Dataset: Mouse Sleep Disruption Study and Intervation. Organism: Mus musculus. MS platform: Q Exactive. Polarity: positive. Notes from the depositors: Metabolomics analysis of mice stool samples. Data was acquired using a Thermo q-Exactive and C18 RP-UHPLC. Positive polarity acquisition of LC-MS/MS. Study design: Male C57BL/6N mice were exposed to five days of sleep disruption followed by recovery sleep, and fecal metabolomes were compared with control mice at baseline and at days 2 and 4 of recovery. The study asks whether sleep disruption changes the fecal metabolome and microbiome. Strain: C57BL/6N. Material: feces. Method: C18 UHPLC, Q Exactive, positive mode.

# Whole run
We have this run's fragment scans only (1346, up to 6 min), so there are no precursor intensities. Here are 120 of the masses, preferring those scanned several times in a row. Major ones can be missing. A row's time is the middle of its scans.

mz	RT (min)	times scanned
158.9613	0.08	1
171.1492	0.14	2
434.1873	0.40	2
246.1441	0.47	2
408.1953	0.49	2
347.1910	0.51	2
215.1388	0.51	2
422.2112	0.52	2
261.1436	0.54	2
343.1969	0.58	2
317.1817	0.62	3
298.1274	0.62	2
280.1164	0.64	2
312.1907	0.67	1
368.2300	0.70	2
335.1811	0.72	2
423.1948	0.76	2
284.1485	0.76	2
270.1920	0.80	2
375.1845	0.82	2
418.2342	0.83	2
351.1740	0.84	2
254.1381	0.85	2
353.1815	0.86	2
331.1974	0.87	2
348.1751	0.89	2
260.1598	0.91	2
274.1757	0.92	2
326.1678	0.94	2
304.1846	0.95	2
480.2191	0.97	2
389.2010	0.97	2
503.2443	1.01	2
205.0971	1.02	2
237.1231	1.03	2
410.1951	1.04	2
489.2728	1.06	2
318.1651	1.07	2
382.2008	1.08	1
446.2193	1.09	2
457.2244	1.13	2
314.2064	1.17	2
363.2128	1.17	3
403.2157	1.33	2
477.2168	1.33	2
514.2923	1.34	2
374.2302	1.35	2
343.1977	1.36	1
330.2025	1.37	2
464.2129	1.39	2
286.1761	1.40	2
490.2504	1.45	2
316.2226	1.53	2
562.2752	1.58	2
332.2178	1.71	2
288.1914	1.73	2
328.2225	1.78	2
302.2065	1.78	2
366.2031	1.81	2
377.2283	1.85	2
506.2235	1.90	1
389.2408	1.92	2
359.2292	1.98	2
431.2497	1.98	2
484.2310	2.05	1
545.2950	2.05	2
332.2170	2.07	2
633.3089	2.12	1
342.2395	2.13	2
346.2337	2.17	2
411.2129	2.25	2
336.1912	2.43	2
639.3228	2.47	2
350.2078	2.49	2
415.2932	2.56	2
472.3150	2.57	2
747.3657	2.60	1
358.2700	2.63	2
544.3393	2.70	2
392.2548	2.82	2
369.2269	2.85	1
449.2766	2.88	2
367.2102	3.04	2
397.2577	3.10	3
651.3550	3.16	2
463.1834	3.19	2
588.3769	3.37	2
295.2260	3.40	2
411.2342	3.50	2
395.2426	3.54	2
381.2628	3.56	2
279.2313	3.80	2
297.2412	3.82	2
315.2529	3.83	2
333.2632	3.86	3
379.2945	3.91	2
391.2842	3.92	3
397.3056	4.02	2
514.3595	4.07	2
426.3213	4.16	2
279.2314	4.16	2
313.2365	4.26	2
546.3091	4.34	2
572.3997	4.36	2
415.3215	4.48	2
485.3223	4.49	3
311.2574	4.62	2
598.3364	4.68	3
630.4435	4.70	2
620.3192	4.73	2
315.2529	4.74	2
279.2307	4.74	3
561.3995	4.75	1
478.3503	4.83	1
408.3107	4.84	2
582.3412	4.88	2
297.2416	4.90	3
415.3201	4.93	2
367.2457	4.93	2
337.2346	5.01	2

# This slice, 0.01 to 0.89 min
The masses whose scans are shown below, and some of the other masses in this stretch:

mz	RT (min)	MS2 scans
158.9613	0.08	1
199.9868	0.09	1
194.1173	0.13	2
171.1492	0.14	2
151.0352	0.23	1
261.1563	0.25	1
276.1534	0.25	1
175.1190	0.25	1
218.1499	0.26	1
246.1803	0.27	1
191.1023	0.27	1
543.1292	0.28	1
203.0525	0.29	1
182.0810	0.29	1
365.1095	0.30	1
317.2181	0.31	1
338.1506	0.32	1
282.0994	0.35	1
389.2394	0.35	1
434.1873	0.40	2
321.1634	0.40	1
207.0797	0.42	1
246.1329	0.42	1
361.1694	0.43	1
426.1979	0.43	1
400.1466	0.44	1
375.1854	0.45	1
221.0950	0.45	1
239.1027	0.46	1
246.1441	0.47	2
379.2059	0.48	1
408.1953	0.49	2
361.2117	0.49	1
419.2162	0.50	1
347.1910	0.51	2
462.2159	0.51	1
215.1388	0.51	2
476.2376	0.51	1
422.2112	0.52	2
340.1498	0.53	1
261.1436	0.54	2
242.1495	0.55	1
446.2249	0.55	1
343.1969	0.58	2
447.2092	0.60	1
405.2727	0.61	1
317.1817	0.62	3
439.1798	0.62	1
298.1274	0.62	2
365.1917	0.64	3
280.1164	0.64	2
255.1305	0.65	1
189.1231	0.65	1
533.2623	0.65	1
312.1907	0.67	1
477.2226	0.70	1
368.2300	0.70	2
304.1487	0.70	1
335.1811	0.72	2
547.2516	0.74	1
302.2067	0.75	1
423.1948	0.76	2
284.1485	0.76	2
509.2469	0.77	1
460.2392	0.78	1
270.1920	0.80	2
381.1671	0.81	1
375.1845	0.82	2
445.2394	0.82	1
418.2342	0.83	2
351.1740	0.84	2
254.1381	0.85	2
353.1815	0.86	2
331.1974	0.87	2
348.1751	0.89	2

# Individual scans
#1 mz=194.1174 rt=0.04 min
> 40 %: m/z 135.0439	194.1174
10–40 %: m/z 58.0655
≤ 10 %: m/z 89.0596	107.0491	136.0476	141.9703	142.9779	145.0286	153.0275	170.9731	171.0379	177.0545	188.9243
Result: Ion C11H16NO2+, likely [M+H]+ of C11H15NO2; structure open. A better scan would help confirm this. Confidence 0.77.
Peaks: m/z 58.0655 C3H8N+; m/z 107.0491 C7H7O+ (C4H9NO lost); m/z 135.0439 C8H7O2+ (C3H9N lost); m/z 194.1174 C11H16NO2+ (precursor)
Candidates for C11H15NO2 [M+H]+, with the chance of each: 8% Butyl 4-aminobenzoate, CCCCOC(=O)c1ccc(N)cc1; 5% CNC(C)Cc1cccc(C(=O)O)c1 (in silico); 3% 4-[2-(methylamino)propyl]benzoic acid, CNC(C)Cc1ccc(C(=O)O)cc1; 84% not listed

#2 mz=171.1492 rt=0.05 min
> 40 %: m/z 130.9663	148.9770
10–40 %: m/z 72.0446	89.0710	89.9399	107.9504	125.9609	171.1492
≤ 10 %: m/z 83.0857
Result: Best ion formula, uncertain: C9H19N2O+. Much of the strong signal is not assigned to this ion.

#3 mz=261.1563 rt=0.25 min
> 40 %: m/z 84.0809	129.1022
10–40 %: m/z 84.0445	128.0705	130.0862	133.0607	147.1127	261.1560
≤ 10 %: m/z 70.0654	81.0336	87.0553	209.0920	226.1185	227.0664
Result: [M+H]+ of C10H20N4O4; a weak lead is glycylglycyllysine, NCCCCC(NC(=O)CNC(=O)CN)C(=O)O or something close to it. Confidence 0.53.
Peaks: m/z 70.0654 C4H8N+; m/z 81.0336 C5H5O+; m/z 84.0445 C4H6NO+; m/z 84.0809 C5H10N+; m/z 87.0553 C3H7N2O+; m/z 128.0705 C6H10NO2+; m/z 130.0862 C6H12NO2+; m/z 133.0607 C4H9N2O3+; m/z 147.1127 C6H15N2O2+; m/z 226.1185 C10H16N3O3+ (H2O + NH3 lost); m/z 261.1560 C10H21N4O4+ (precursor)

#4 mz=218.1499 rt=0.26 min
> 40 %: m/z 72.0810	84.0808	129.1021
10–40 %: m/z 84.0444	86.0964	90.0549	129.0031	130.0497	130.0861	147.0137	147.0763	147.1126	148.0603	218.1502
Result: The ion is C9H20N3O3+. Confidence 1.00. Likely class: Carboxylic acids and derivatives.
Peaks: m/z 72.0810 C4H10N+; m/z 84.0444 C4H6NO+; m/z 84.0808 C5H10N+; m/z 86.0964 C5H12N+; m/z 90.0549 C3H8NO2+; m/z 130.0497 C5H8NO3+ (C4H12N2 lost); m/z 130.0861 C6H12NO2+ (C3H8N2O lost); m/z 147.0763 C5H11N2O3+ (C4H9N lost); m/z 147.1126 C6H15N2O2+ (C3H5NO lost); m/z 218.1502 C9H20N3O3+ (precursor)

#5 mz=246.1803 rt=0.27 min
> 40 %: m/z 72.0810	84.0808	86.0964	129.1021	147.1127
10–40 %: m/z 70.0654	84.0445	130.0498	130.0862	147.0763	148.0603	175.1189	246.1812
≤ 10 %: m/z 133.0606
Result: Ion C11H24N3O3+, likely [M+H]+ of C11H23N3O3; structure open. Confidence 0.95. Likely class: Carboxylic acids and derivatives.
Peaks: m/z 70.0654 C4H8N+; m/z 72.0810 C4H10N+; m/z 84.0445 C4H6NO+; m/z 84.0808 C5H10N+; m/z 86.0964 C5H12N+; m/z 130.0498 C5H8NO3+; m/z 130.0862 C6H12NO2+; m/z 133.0606 C4H9N2O3+; m/z 147.0763 C5H11N2O3+ (C6H13N lost); m/z 147.1127 C6H15N2O2+ (C5H9NO lost); m/z 246.1812 C11H24N3O3+ (precursor)
Candidates for C11H23N3O3 [M+H]+, with the chance of each: 39% Valyllysine, CC(C)C(N)C(=O)NC(CCCCN)C(=O)O; 5% Lysylvaline, CC(C)C(NC(=O)C(N)CCCCN)C(=O)O; 56% not listed

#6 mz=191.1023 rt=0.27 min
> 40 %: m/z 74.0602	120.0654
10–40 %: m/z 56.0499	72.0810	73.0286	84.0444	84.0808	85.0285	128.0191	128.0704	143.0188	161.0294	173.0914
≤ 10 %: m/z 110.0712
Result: Ion C7H15N2O4+, likely [M+H]+ of C7H14N2O4; structure open. Confidence 0.96. Likely class: Carboxylic acids and derivatives.
Peaks: m/z 56.0499 C3H6N+; m/z 72.0810 C4H10N+; m/z 73.0286 C3H5O2+; m/z 74.0602 C3H8NO+; m/z 84.0444 C4H6NO+; m/z 84.0808 C5H10N+; m/z 85.0285 C4H5O2+; m/z 128.0704 C6H10NO2+ (CH5NO2 lost); m/z 173.0914 C7H13N2O3+ (H2O lost)
Candidates for C7H14N2O4 [M+H]+, with the chance of each: 41% alanyl-threonine, CC(N)C(=O)NC(C(=O)O)C(C)O; 59% not listed

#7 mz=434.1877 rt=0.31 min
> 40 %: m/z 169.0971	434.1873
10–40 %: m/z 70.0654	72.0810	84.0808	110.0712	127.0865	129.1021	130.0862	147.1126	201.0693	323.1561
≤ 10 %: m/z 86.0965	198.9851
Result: Ion C17H32N5O4S2+, likely [M+H]+ of C17H31N5O4S2; structure open. A better scan would help confirm this. Confidence 0.80.
Peaks: m/z 70.0654 C4H8N+; m/z 72.0810 C4H10N+; m/z 84.0808 C5H10N+; m/z 86.0965 C5H12N+; m/z 110.0712 C5H8N3+; m/z 127.0865 C6H11N2O+; m/z 130.0862 C6H12NO2+; m/z 147.1126 C6H15N2O2+; m/z 169.0971 C8H13N2O2+; m/z 323.1561 C12H27N4O2S2+; m/z 434.1873 C17H32N5O4S2+ (precursor)

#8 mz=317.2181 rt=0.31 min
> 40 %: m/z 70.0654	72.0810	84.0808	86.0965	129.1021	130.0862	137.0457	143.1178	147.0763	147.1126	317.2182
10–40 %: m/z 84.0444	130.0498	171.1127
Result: Ion C14H29N4O4+, likely [M+H]+ of C14H28N4O4; structure open. Confidence 0.96. Likely class: Polypeptides.
Peaks: m/z 70.0654 C4H8N+; m/z 72.0810 C4H10N+; m/z 84.0444 C4H6NO+; m/z 84.0808 C5H10N+; m/z 86.0965 C5H12N+; m/z 130.0498 C5H8NO3+; m/z 130.0862 C6H12NO2+; m/z 137.0457 C5H5N4O+; m/z 143.1178 C7H15N2O+; m/z 147.0763 C5H11N2O3+; m/z 147.1126 C6H15N2O2+; m/z 171.1127 C8H15N2O2+; m/z 317.2182 C14H29N4O4+ (precursor)
Candidates for C14H28N4O4 [M+H]+, with the chance of each: 9% leucylglycyllysine, CC(C)CC(N)C(=O)NCC(=O)NC(CCCCN)C(=O)O; 7% isoleucylglycyllysine, CCC(C)C(N)C(=O)NCC(=O)NC(CCCCN)C(=O)O; 4% glycylisoleucyllysine, CCC(C)C(NC(=O)CN)C(=O)NC(CCCCN)C(=O)O; 80% not listed

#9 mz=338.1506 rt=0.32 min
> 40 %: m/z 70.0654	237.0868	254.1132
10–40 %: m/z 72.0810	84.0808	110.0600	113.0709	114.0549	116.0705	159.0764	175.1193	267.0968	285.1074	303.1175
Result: Ion C16H21FN3O4+; neutral C16H20FN3O4, RDBE 8; structure open.
Peaks: m/z 70.0654 C4H8N+; m/z 72.0810 C4H10N+; m/z 84.0808 C5H10N+; m/z 110.0600 C6H8NO+; m/z 113.0709 C5H9N2O+; m/z 114.0549 C5H8NO2+; m/z 116.0705 C5H10NO2+; m/z 159.0764 C6H11N2O3+; m/z 237.0868 C11H13N2O4+; m/z 254.1132 C11H16N3O4+ (C5H5F lost)

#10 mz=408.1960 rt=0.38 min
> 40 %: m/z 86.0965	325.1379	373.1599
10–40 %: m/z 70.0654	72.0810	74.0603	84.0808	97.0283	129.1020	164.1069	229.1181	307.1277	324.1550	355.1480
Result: Precursor loses H2O + NH3 to 373.1599. Fragments with one fitting formula: 164.1069 C10H14NO+, 97.0283 C5H5O2+, 86.0965 C5H12N+, 84.0808 C5H10N+, 74.0603 C3H8NO+, 72.0810 C4H10N+, 70.0654 C4H8N+. Ranked ion formulas (unconfirmed): C16H30N3O9+ 0.34.

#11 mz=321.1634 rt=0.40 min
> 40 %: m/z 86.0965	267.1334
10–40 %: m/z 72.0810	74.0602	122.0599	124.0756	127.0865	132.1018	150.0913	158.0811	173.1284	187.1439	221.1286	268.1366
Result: Ion C13H25N2O7+, likely [M+H]+ of C13H24N2O7; structure open. A better scan would help confirm this. Confidence 0.72.
Peaks: m/z 72.0810 C4H10N+; m/z 74.0602 C3H8NO+; m/z 86.0965 C5H12N+; m/z 122.0599 C7H8NO+; m/z 124.0756 C7H10NO+; m/z 127.0865 C6H11N2O+; m/z 132.1018 C6H14NO2+; m/z 150.0913 C9H12NO+; m/z 158.0811 C7H12NO3+; m/z 173.1284 C8H17N2O2+; m/z 187.1439 C9H19N2O2+; m/z 221.1286 C12H17N2O2+; m/z 267.1334 C13H19N2O4+ (3 H2O lost)

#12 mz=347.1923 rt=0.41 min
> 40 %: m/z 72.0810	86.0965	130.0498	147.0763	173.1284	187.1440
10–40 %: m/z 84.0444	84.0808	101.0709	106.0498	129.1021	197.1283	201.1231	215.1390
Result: Ion C14H27N4O6+, likely [M+H]+ of C14H26N4O6; structure open. Confidence 0.96. Likely class: Polypeptides.
Peaks: m/z 72.0810 C4H10N+; m/z 84.0444 C4H6NO+; m/z 84.0808 C5H10N+; m/z 86.0965 C5H12N+; m/z 101.0709 C4H9N2O+; m/z 106.0498 C3H8NO3+; m/z 130.0498 C5H8NO3+; m/z 147.0763 C5H11N2O3+; m/z 173.1284 C8H17N2O2+; m/z 187.1440 C9H19N2O2+; m/z 197.1283 C10H17N2O2+; m/z 201.1231 C9H17N2O3+; m/z 215.1390 C10H19N2O3+
Candidates for C14H26N4O6 [M+H]+, with the chance of each: 8% Leu-Ser-Gln, CC(C)CC(N)C(=O)NC(CO)C(=O)NC(CCC(N)=O)C(=O)O; 6% Ser-Leu-Gln, CC(C)CC(NC(=O)C(N)CO)C(=O)NC(CCC(N)=O)C(=O)O; 86% not listed

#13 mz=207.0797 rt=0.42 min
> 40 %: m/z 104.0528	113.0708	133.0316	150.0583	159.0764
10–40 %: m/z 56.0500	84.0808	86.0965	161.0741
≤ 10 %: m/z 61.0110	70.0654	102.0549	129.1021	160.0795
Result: Putatively Glycyl-dl-methionine (C7H14N2O3S, [M+H]+): C(N)C(=O)NC(CCSC)C(=O)O. Class: Organic acids and derivatives / Carboxylic acids and derivatives.
Peaks: m/z 56.0500 C3H6N+; m/z 61.0110 C2H5S+; m/z 70.0654 C4H8N+; m/z 84.0808 C5H10N+; m/z 86.0965 C5H12N+; m/z 102.0549 C4H8NO2+; m/z 104.0528 C4H10NS+; m/z 113.0708 C5H9N2O+ (C2H6O2S lost); m/z 133.0316 C5H9O2S+ (*C(CCSC)C(=O)O); m/z 150.0583 C5H12NO2S+ (*NC(CCSC)C(=O)O); m/z 159.0764 C6H11N2O3+ (CH4S lost); m/z 161.0741 C6H13N2OS+ (CH2O2 lost)

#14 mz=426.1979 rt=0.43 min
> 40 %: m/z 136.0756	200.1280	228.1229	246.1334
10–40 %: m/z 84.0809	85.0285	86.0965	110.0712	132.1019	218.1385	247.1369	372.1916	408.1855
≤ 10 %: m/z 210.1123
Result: Ion C17H32NO11+, likely [M+H]+ of C17H31NO11; structure open. Confidence 0.90.
Peaks: m/z 84.0809 C5H10N+; m/z 85.0285 C4H5O2+; m/z 86.0965 C5H12N+; m/z 132.1019 C6H14NO2+; m/z 200.1280 C10H18NO3+; m/z 210.1123 C11H16NO3+; m/z 218.1385 C10H20NO4+; m/z 228.1229 C11H18NO4+; m/z 246.1334 C11H20NO5+; m/z 408.1855 C17H30NO10+ (H2O lost)

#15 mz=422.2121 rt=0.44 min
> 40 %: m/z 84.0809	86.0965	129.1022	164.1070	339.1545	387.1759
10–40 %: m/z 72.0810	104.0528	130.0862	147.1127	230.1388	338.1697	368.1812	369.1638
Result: Ion C17H32N3O9+, likely [M+H]+ of C17H31N3O9; structure open. Confidence 0.83. Likely class: Carboxylic acids and derivatives. A better scan would help confirm this.
Peaks: m/z 72.0810 C4H10N+; m/z 84.0809 C5H10N+; m/z 86.0965 C5H12N+; m/z 130.0862 C6H12NO2+; m/z 147.1127 C6H15N2O2+; m/z 164.1070 C10H14NO+; m/z 230.1388 C11H20NO4+; m/z 338.1697 C16H24N3O5+; m/z 339.1545 C16H23N2O6+; m/z 368.1812 C17H26N3O6+ (3 H2O lost); m/z 369.1638 C17H25N2O7+ (2 H2O + NH3 lost); m/z 387.1759 C17H27N2O8+ (H2O + NH3 lost)

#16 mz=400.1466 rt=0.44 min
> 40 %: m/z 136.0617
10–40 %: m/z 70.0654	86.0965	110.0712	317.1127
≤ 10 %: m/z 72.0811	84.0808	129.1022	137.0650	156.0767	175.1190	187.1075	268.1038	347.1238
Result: Ion C15H22N5O8+, likely [M+H]+ of C15H21N5O8; structure open. Confidence 0.94. Likely class: Purine nucleosides.
Peaks: m/z 70.0654 C4H8N+; m/z 72.0811 C4H10N+; m/z 84.0808 C5H10N+; m/z 86.0965 C5H12N+; m/z 110.0712 C5H8N3+; m/z 136.0617 C5H6N5+; m/z 156.0767 C6H10N3O2+; m/z 175.1190 C6H15N4O2+; m/z 187.1075 C8H15N2O3+; m/z 268.1038 C10H14N5O4+; m/z 317.1127 C14H15N5O4+•
Candidates for C15H21N5O8 [M+H]+, with the chance of each: 15% Nc1ncnc2c1ncn2C1OC(COC2OC(CO)C(O)C2O)C(O)C1O; 11% Nc1ncnc2c1ncn2C1OC(CO)C(O)C1OC1OC(CO)C(O)C1O; 4% Nc1ncnc2c1ncn2C1OC(CO)C(OC2OC(CO)C(O)C2O)C1O; 4% Nc1ncnc2c1ncn2C1OC(COC2OCC(O)C(O)C2O)C(O)C1O; 3% OCC1OC(Nc2ncnc3c2ncn3C2OC(CO)C(O)C2O)C(O)C1O; 63% not listed

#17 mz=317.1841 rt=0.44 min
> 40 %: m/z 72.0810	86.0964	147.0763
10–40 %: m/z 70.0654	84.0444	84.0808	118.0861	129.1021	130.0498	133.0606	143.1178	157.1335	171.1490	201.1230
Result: Ranked ion formulas (unconfirmed): C18H25N2O3+ 0.69. If right, neutral C18H24N2O3, [M+H]+. Assuming C18H25N2O3+: assigned product ions: 201.1230 C9H17N2O3+, 171.1490 C9H19N2O+, 157.1335 C8H17N2O+, 147.0763 C5H11N2O3+, 143.1178 C7H15N2O+, 133.0606 C4H9N2O3+, 130.0498 C5H8NO3+, 118.0861 C5H12NO2+, 86.0964 C5H12N+, 84.0808 C5H10N+, 84.0444 C4H6NO+, 72.0810 C4H10N+, 70.0654 C4H8N+.

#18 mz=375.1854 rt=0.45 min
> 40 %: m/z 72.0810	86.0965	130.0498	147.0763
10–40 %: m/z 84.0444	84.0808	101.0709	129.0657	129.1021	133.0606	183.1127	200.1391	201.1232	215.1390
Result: [M+H]+ of C15H26N4O7; a weak lead is Leu-Asp-Gln, CC(C)CC(N)C(=O)NC(CC(=O)O)C(=O)NC(CCC(N)=O)C(=O)O or something close to it. Confidence 0.52. Likely class: Polypeptides.
Peaks: m/z 72.0810 C4H10N+; m/z 84.0444 C4H6NO+; m/z 84.0808 C5H10N+; m/z 86.0965 C5H12N+; m/z 101.0709 C4H9N2O+; m/z 129.0657 C5H9N2O2+; m/z 130.0498 C5H8NO3+; m/z 133.0606 C4H9N2O3+; m/z 147.0763 C5H11N2O3+; m/z 183.1127 C9H15N2O2+; m/z 200.1391 C9H18N3O2+; m/z 201.1232 C9H17N2O3+; m/z 215.1390 C10H19N2O3+
Candidates for C15H26N4O7 [M+H]+, with the chance of each: 16% Leu-Asp-Gln, CC(C)CC(N)C(=O)NC(CC(=O)O)C(=O)NC(CCC(N)=O)C(=O)O; 84% not listed

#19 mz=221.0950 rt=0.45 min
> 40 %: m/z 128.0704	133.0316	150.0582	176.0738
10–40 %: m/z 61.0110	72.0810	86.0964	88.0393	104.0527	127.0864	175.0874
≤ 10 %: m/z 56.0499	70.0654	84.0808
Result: Ion C8H17N2O3S+, likely [M+H]+ of C8H16N2O3S; structure open. Confidence 0.94. Likely class: Carboxylic acids and derivatives.
Peaks: m/z 56.0499 C3H6N+; m/z 61.0110 C2H5S+; m/z 70.0654 C4H8N+; m/z 72.0810 C4H10N+; m/z 84.0808 C5H10N+; m/z 86.0964 C5H12N+; m/z 88.0393 C3H6NO2+; m/z 104.0527 C4H10NS+; m/z 127.0864 C6H11N2O+ (C2H6O2S lost); m/z 128.0704 C6H10NO2+ (C2H7NOS lost); m/z 133.0316 C5H9O2S+ (C3H8N2O lost); m/z 150.0582 C5H12NO2S+ (C3H5NO lost); m/z 176.0738 C7H14NO2S+ (CH3NO lost)
Candidates for C8H16N2O3S [M+H]+, with the chance of each: 19% Alanyl-methionine, CSCCC(NC(=O)C(C)N)C(=O)O; 81% not listed

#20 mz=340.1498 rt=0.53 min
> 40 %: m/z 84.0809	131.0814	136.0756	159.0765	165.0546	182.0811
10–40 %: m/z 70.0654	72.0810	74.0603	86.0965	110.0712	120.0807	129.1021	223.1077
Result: Ion C15H22N3O6+, likely [M+H]+ of C15H21N3O6; structure open. Confidence 0.99.
Peaks: m/z 70.0654 C4H8N+; m/z 72.0810 C4H10N+; m/z 74.0603 C3H8NO+; m/z 84.0809 C5H10N+; m/z 86.0965 C5H12N+; m/z 110.0712 C5H8N3+; m/z 131.0814 C5H11N2O2+; m/z 159.0765 C6H11N2O3+; m/z 165.0546 C9H9O3+; m/z 182.0811 C9H12NO3+; m/z 223.1077 C11H15N2O3+
Candidates for C15H21N3O6 [M+H]+, with the chance of each: 15% Ser-Ala-Tyr, CC(NC(=O)C(N)CO)C(=O)NC(Cc1ccc(O)cc1)C(=O)O; 85% not listed

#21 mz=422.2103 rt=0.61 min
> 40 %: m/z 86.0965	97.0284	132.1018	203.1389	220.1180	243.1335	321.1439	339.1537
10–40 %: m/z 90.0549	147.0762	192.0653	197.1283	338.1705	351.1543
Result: Fragments with one fitting formula: 147.0762 C5H11N2O3+, 132.1018 C6H14NO2+, 97.0284 C5H5O2+, 90.0549 C3H8NO2+, 86.0965 C5H12N+.

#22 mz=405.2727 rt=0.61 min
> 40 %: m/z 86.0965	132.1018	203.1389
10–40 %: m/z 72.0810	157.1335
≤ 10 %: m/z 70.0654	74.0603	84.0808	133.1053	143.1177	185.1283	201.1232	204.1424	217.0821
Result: The ion is C18H37N4O6+. Confidence 0.93.
Peaks: m/z 70.0654 C4H8N+; m/z 72.0810 C4H10N+; m/z 74.0603 C3H8NO+; m/z 84.0808 C5H10N+; m/z 86.0965 C5H12N+; m/z 132.1018 C6H14NO2+; m/z 143.1177 C7H15N2O+; m/z 157.1335 C8H17N2O+; m/z 185.1283 C9H17N2O2+; m/z 201.1232 C9H17N2O3+; m/z 203.1389 C9H19N2O3+; m/z 217.0821 C8H13N2O5+

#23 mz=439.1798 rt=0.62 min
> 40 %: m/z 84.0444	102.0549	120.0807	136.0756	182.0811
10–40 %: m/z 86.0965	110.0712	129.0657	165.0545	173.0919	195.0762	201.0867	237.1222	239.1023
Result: Ion C19H27N4O8+, likely [M+H]+ of C19H26N4O8; structure open. Confidence 1.00.
Peaks: m/z 84.0444 C4H6NO+; m/z 86.0965 C5H12N+; m/z 102.0549 C4H8NO2+; m/z 110.0712 C5H8N3+; m/z 129.0657 C5H9N2O2+; m/z 165.0545 C9H9O3+; m/z 173.0919 C7H13N2O3+; m/z 182.0811 C9H12NO3+; m/z 195.0762 C9H11N2O3+; m/z 201.0867 C8H13N2O4+; m/z 237.1222 C12H17N2O3+; m/z 239.1023 C11H15N2O4+

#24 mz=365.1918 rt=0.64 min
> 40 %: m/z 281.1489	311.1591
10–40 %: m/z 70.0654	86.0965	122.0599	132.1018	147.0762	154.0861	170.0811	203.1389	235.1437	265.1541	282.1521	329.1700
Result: Best ion formula, uncertain: C15H29N2O8+. Confidence 0.52.
Peaks: m/z 70.0654 C4H8N+; m/z 86.0965 C5H12N+; m/z 122.0599 C7H8NO+; m/z 132.1018 C6H14NO2+; m/z 147.0762 C5H11N2O3+; m/z 154.0861 C8H12NO2+; m/z 170.0811 C8H12NO3+; m/z 203.1389 C9H19N2O3+; m/z 235.1437 C13H19N2O2+; m/z 265.1541 C14H21N2O3+; m/z 281.1489 C14H21N2O4+; m/z 311.1591 C15H23N2O5+ (3 H2O lost); m/z 329.1700 C15H25N2O6+ (2 H2O lost)

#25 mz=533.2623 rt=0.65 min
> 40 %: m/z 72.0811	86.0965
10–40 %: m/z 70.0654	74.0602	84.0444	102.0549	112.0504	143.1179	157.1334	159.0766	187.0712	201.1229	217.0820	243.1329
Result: Fragments with one fitting formula: 159.0766 C6H11N2O3+, 157.1334 C8H17N2O+, 143.1179 C7H15N2O+, 112.0504 C4H6N3O+, 102.0549 C4H8NO2+, 86.0965 C5H12N+, 84.0444 C4H6NO+, 74.0602 C3H8NO+, 72.0811 C4H10N+, 70.0654 C4H8N+.

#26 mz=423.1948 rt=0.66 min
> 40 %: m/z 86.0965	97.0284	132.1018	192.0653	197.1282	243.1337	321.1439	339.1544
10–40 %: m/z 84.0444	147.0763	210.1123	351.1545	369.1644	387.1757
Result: Ion C17H31N2O10+, likely [M+H]+ of C17H30N2O10; structure open. Confidence 0.90. Likely class: Carboxylic acids and derivatives.
Peaks: m/z 84.0444 C4H6NO+; m/z 86.0965 C5H12N+; m/z 97.0284 C5H5O2+; m/z 132.1018 C6H14NO2+; m/z 147.0763 C5H11N2O3+; m/z 192.0653 C10H10NO3+; m/z 197.1282 C10H17N2O2+; m/z 210.1123 C11H16NO3+; m/z 243.1337 C11H19N2O4+; m/z 321.1439 C16H21N2O5+; m/z 339.1544 C16H23N2O6+; m/z 351.1545 C17H23N2O6+; m/z 369.1644 C17H25N2O7+ (3 H2O lost); m/z 387.1757 C17H27N2O8+ (2 H2O lost)
Candidates for C17H30N2O10 [M+H]+, with the chance of each: 6% CC(C)CC(NC(=O)C(CCC(=O)O)NCC(=O)C(O)C(O)C(O)CO)C(=O)O (in silico); 5% N-Fructosyl isoleucylglutamate, CCC(C)C(NCC1(O)OCC(O)C(O)C1O)C(=O)NC(CCC(=O)O)C(=O)O; 89% not listed

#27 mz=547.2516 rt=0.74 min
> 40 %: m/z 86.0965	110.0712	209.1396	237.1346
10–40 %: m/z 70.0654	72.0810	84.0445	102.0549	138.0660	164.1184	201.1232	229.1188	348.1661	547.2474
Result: Ion C25H35N6O8+, likely [M+H]+ of C25H34N6O8; structure open. Confidence 0.87. Likely class: Polypeptides.
Peaks: m/z 70.0654 C4H8N+; m/z 72.0810 C4H10N+; m/z 84.0445 C4H6NO+; m/z 86.0965 C5H12N+; m/z 102.0549 C4H8NO2+; m/z 110.0712 C5H8N3+; m/z 138.0660 C6H8N3O+; m/z 164.1184 C9H14N3+; m/z 201.1232 C9H17N2O3+; m/z 209.1396 C10H17N4O+; m/z 237.1346 C11H17N4O2+; m/z 547.2474 C25H35N6O8+ (precursor)
Candidates for C25H34N6O8 [M+H]+, with the chance of each: 15% CC(C)C(NC(=O)C(N)Cc1cnc[nH]1)C(=O)NC(CCC(=O)O)C(=O)NC(Cc1ccc(O)cc1)C(=O)O (in silico); 3% CC(C)C(NC(=O)C(N)Cc1cnc[nH]1)C(=O)NC(Cc1ccc(O)cc1)C(=O)NC(CCC(=O)O)C(=O)O (in silico); 82% not listed

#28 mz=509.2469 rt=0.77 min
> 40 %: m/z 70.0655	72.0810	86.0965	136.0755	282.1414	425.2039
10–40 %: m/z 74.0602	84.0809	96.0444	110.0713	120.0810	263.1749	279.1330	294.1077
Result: Fragments with one fitting formula: 110.0713 C5H8N3+, 96.0444 C5H6NO+, 86.0965 C5H12N+, 84.0809 C5H10N+, 74.0602 C3H8NO+, 72.0810 C4H10N+, 70.0655 C4H8N+. Ranked ion formulas (unconfirmed): C29H37N2O4S+ 0.18; C23H38N2NaO9+ 0.16.

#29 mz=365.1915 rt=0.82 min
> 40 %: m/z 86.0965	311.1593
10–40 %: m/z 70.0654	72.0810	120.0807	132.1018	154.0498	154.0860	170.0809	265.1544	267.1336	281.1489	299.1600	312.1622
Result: Ion C15H29N2O8+, likely [M+H]+ of C15H28N2O8; structure open. A better scan would help confirm this. Confidence 0.71.
Peaks: m/z 70.0654 C4H8N+; m/z 72.0810 C4H10N+; m/z 86.0965 C5H12N+; m/z 132.1018 C6H14NO2+; m/z 154.0498 C7H8NO3+; m/z 154.0860 C8H12NO2+; m/z 170.0809 C8H12NO3+; m/z 265.1544 C14H21N2O3+; m/z 267.1336 C13H19N2O4+; m/z 281.1489 C14H21N2O4+; m/z 299.1600 C14H23N2O5+; m/z 311.1593 C15H23N2O5+ (3 H2O lost)

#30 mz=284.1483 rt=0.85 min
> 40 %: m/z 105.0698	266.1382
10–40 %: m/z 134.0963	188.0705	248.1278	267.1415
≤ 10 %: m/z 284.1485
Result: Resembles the [M+H]+ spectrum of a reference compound (OCC(O)C(O)C(O)C(CO)NCCc1ccccc1, m/z 286.1649); the precursor differs by -H2. That gives C14H21NO5 ([M+H]+). Suggests two fewer hydrogens (one more ring or double bond). The scaffold is a hypothesis.
Peaks: m/z 105.0698 C8H9+; m/z 134.0963 C9H12N+; m/z 248.1278 C14H18NO3+ (2 H2O lost); m/z 266.1382 C14H20NO4+ (H2O lost); m/z 284.1485 C14H22NO5+ (precursor)

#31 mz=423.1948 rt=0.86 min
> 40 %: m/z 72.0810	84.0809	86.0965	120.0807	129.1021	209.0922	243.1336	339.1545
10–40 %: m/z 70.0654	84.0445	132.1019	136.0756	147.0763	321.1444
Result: Ion C17H31N2O10+, likely [M+H]+ of C17H30N2O10; structure open. Confidence 0.87. Likely class: Carboxylic acids and derivatives.
Peaks: m/z 70.0654 C4H8N+; m/z 72.0810 C4H10N+; m/z 84.0445 C4H6NO+; m/z 84.0809 C5H10N+; m/z 86.0965 C5H12N+; m/z 132.1019 C6H14NO2+; m/z 147.0763 C5H11N2O3+; m/z 209.0922 C10H13N2O3+; m/z 243.1336 C11H19N2O4+; m/z 321.1444 C16H21N2O5+; m/z 339.1545 C16H23N2O6+
Candidates for C17H30N2O10 [M+H]+, with the chance of each: 6% CC(C)CC(NC(=O)C(CCC(=O)O)NCC(=O)C(O)C(O)C(O)CO)C(=O)O (in silico); 5% N-Fructosyl isoleucylglutamate, CCC(C)C(NCC1(O)OCC(O)C(O)C1O)C(=O)NC(CCC(=O)O)C(=O)O; 89% not listed

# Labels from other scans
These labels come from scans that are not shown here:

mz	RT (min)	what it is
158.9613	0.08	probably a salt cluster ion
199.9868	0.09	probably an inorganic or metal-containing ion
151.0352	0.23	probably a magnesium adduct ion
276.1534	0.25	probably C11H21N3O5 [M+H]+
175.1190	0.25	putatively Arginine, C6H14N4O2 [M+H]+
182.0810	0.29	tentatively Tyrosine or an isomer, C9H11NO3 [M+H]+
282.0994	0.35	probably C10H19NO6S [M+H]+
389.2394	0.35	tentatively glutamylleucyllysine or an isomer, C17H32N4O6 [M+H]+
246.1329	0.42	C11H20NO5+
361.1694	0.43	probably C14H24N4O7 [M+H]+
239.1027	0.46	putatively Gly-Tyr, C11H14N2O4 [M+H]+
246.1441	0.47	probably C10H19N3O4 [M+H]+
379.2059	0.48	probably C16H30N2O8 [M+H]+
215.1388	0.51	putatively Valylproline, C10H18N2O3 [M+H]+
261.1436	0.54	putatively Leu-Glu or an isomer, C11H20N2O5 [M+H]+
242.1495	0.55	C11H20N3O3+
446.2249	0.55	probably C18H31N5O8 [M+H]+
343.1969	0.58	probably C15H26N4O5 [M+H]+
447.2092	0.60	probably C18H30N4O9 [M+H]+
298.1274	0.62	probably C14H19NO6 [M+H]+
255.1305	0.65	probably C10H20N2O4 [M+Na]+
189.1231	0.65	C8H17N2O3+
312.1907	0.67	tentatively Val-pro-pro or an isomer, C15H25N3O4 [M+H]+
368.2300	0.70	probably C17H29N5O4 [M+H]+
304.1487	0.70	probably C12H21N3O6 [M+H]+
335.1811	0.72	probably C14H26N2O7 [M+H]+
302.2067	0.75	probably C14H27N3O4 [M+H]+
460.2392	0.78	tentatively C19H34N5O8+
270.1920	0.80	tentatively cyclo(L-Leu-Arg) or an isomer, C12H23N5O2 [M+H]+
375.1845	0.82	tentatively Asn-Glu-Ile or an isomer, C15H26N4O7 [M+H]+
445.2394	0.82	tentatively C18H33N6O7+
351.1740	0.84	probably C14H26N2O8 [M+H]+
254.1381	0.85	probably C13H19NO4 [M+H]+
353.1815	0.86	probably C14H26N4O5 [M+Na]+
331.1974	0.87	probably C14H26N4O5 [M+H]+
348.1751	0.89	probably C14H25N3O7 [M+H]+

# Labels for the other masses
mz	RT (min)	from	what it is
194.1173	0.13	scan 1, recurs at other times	probably C11H15NO2 [M+H]+ (perhaps background, or a peak's tail)
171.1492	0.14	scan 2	tentatively C9H19N2O+ (the spectrum may be mixed)
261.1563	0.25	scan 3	tentatively glycylglycyllysine or an isomer, C10H20N4O4 [M+H]+
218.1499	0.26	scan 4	C9H20N3O3+
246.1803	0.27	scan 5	probably C11H23N3O3 [M+H]+
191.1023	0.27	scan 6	probably C7H14N2O4 [M+H]+
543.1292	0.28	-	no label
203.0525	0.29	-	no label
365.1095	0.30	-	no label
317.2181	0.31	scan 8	probably C14H28N4O4 [M+H]+
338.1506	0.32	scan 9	C16H21FN3O4+
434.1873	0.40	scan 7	probably C17H31N5O4S2 [M+H]+
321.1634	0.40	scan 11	probably C13H24N2O7 [M+H]+
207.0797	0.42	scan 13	putatively Glycyl-dl-methionine, C7H14N2O3S [M+H]+
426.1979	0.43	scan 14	probably C17H31NO11 [M+H]+
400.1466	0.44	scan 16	probably C15H21N5O8 [M+H]+
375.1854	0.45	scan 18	tentatively Leu-Asp-Gln or an isomer, C15H26N4O7 [M+H]+
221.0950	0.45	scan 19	probably C8H16N2O3S [M+H]+
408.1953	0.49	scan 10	no label
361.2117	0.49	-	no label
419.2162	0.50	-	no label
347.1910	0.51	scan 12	probably C14H26N4O6 [M+H]+
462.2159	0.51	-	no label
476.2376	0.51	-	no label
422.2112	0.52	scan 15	probably C17H31N3O9 [M+H]+
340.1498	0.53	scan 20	probably C15H21N3O6 [M+H]+
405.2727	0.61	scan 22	C18H37N4O6+
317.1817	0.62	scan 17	no label
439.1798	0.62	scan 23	probably C19H26N4O8 [M+H]+
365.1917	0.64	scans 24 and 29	probably C15H28N2O8 [M+H]+
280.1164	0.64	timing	probably [M+H-H2O]+ of the molecule that gives 298.1274 (C14H19NO6)
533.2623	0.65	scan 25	no label
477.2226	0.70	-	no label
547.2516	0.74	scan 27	probably C25H34N6O8 [M+H]+
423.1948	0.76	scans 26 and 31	probably C17H30N2O10 [M+H]+
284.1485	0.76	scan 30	probably C14H21NO5 [M+H]+
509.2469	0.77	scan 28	no label
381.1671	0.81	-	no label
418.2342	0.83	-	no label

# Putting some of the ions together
- At 0.62 min, 2 masses probably come from one molecule, C14H19NO6: 298.1274 [M+H]+ and 280.1164 [M+H-H2O]+.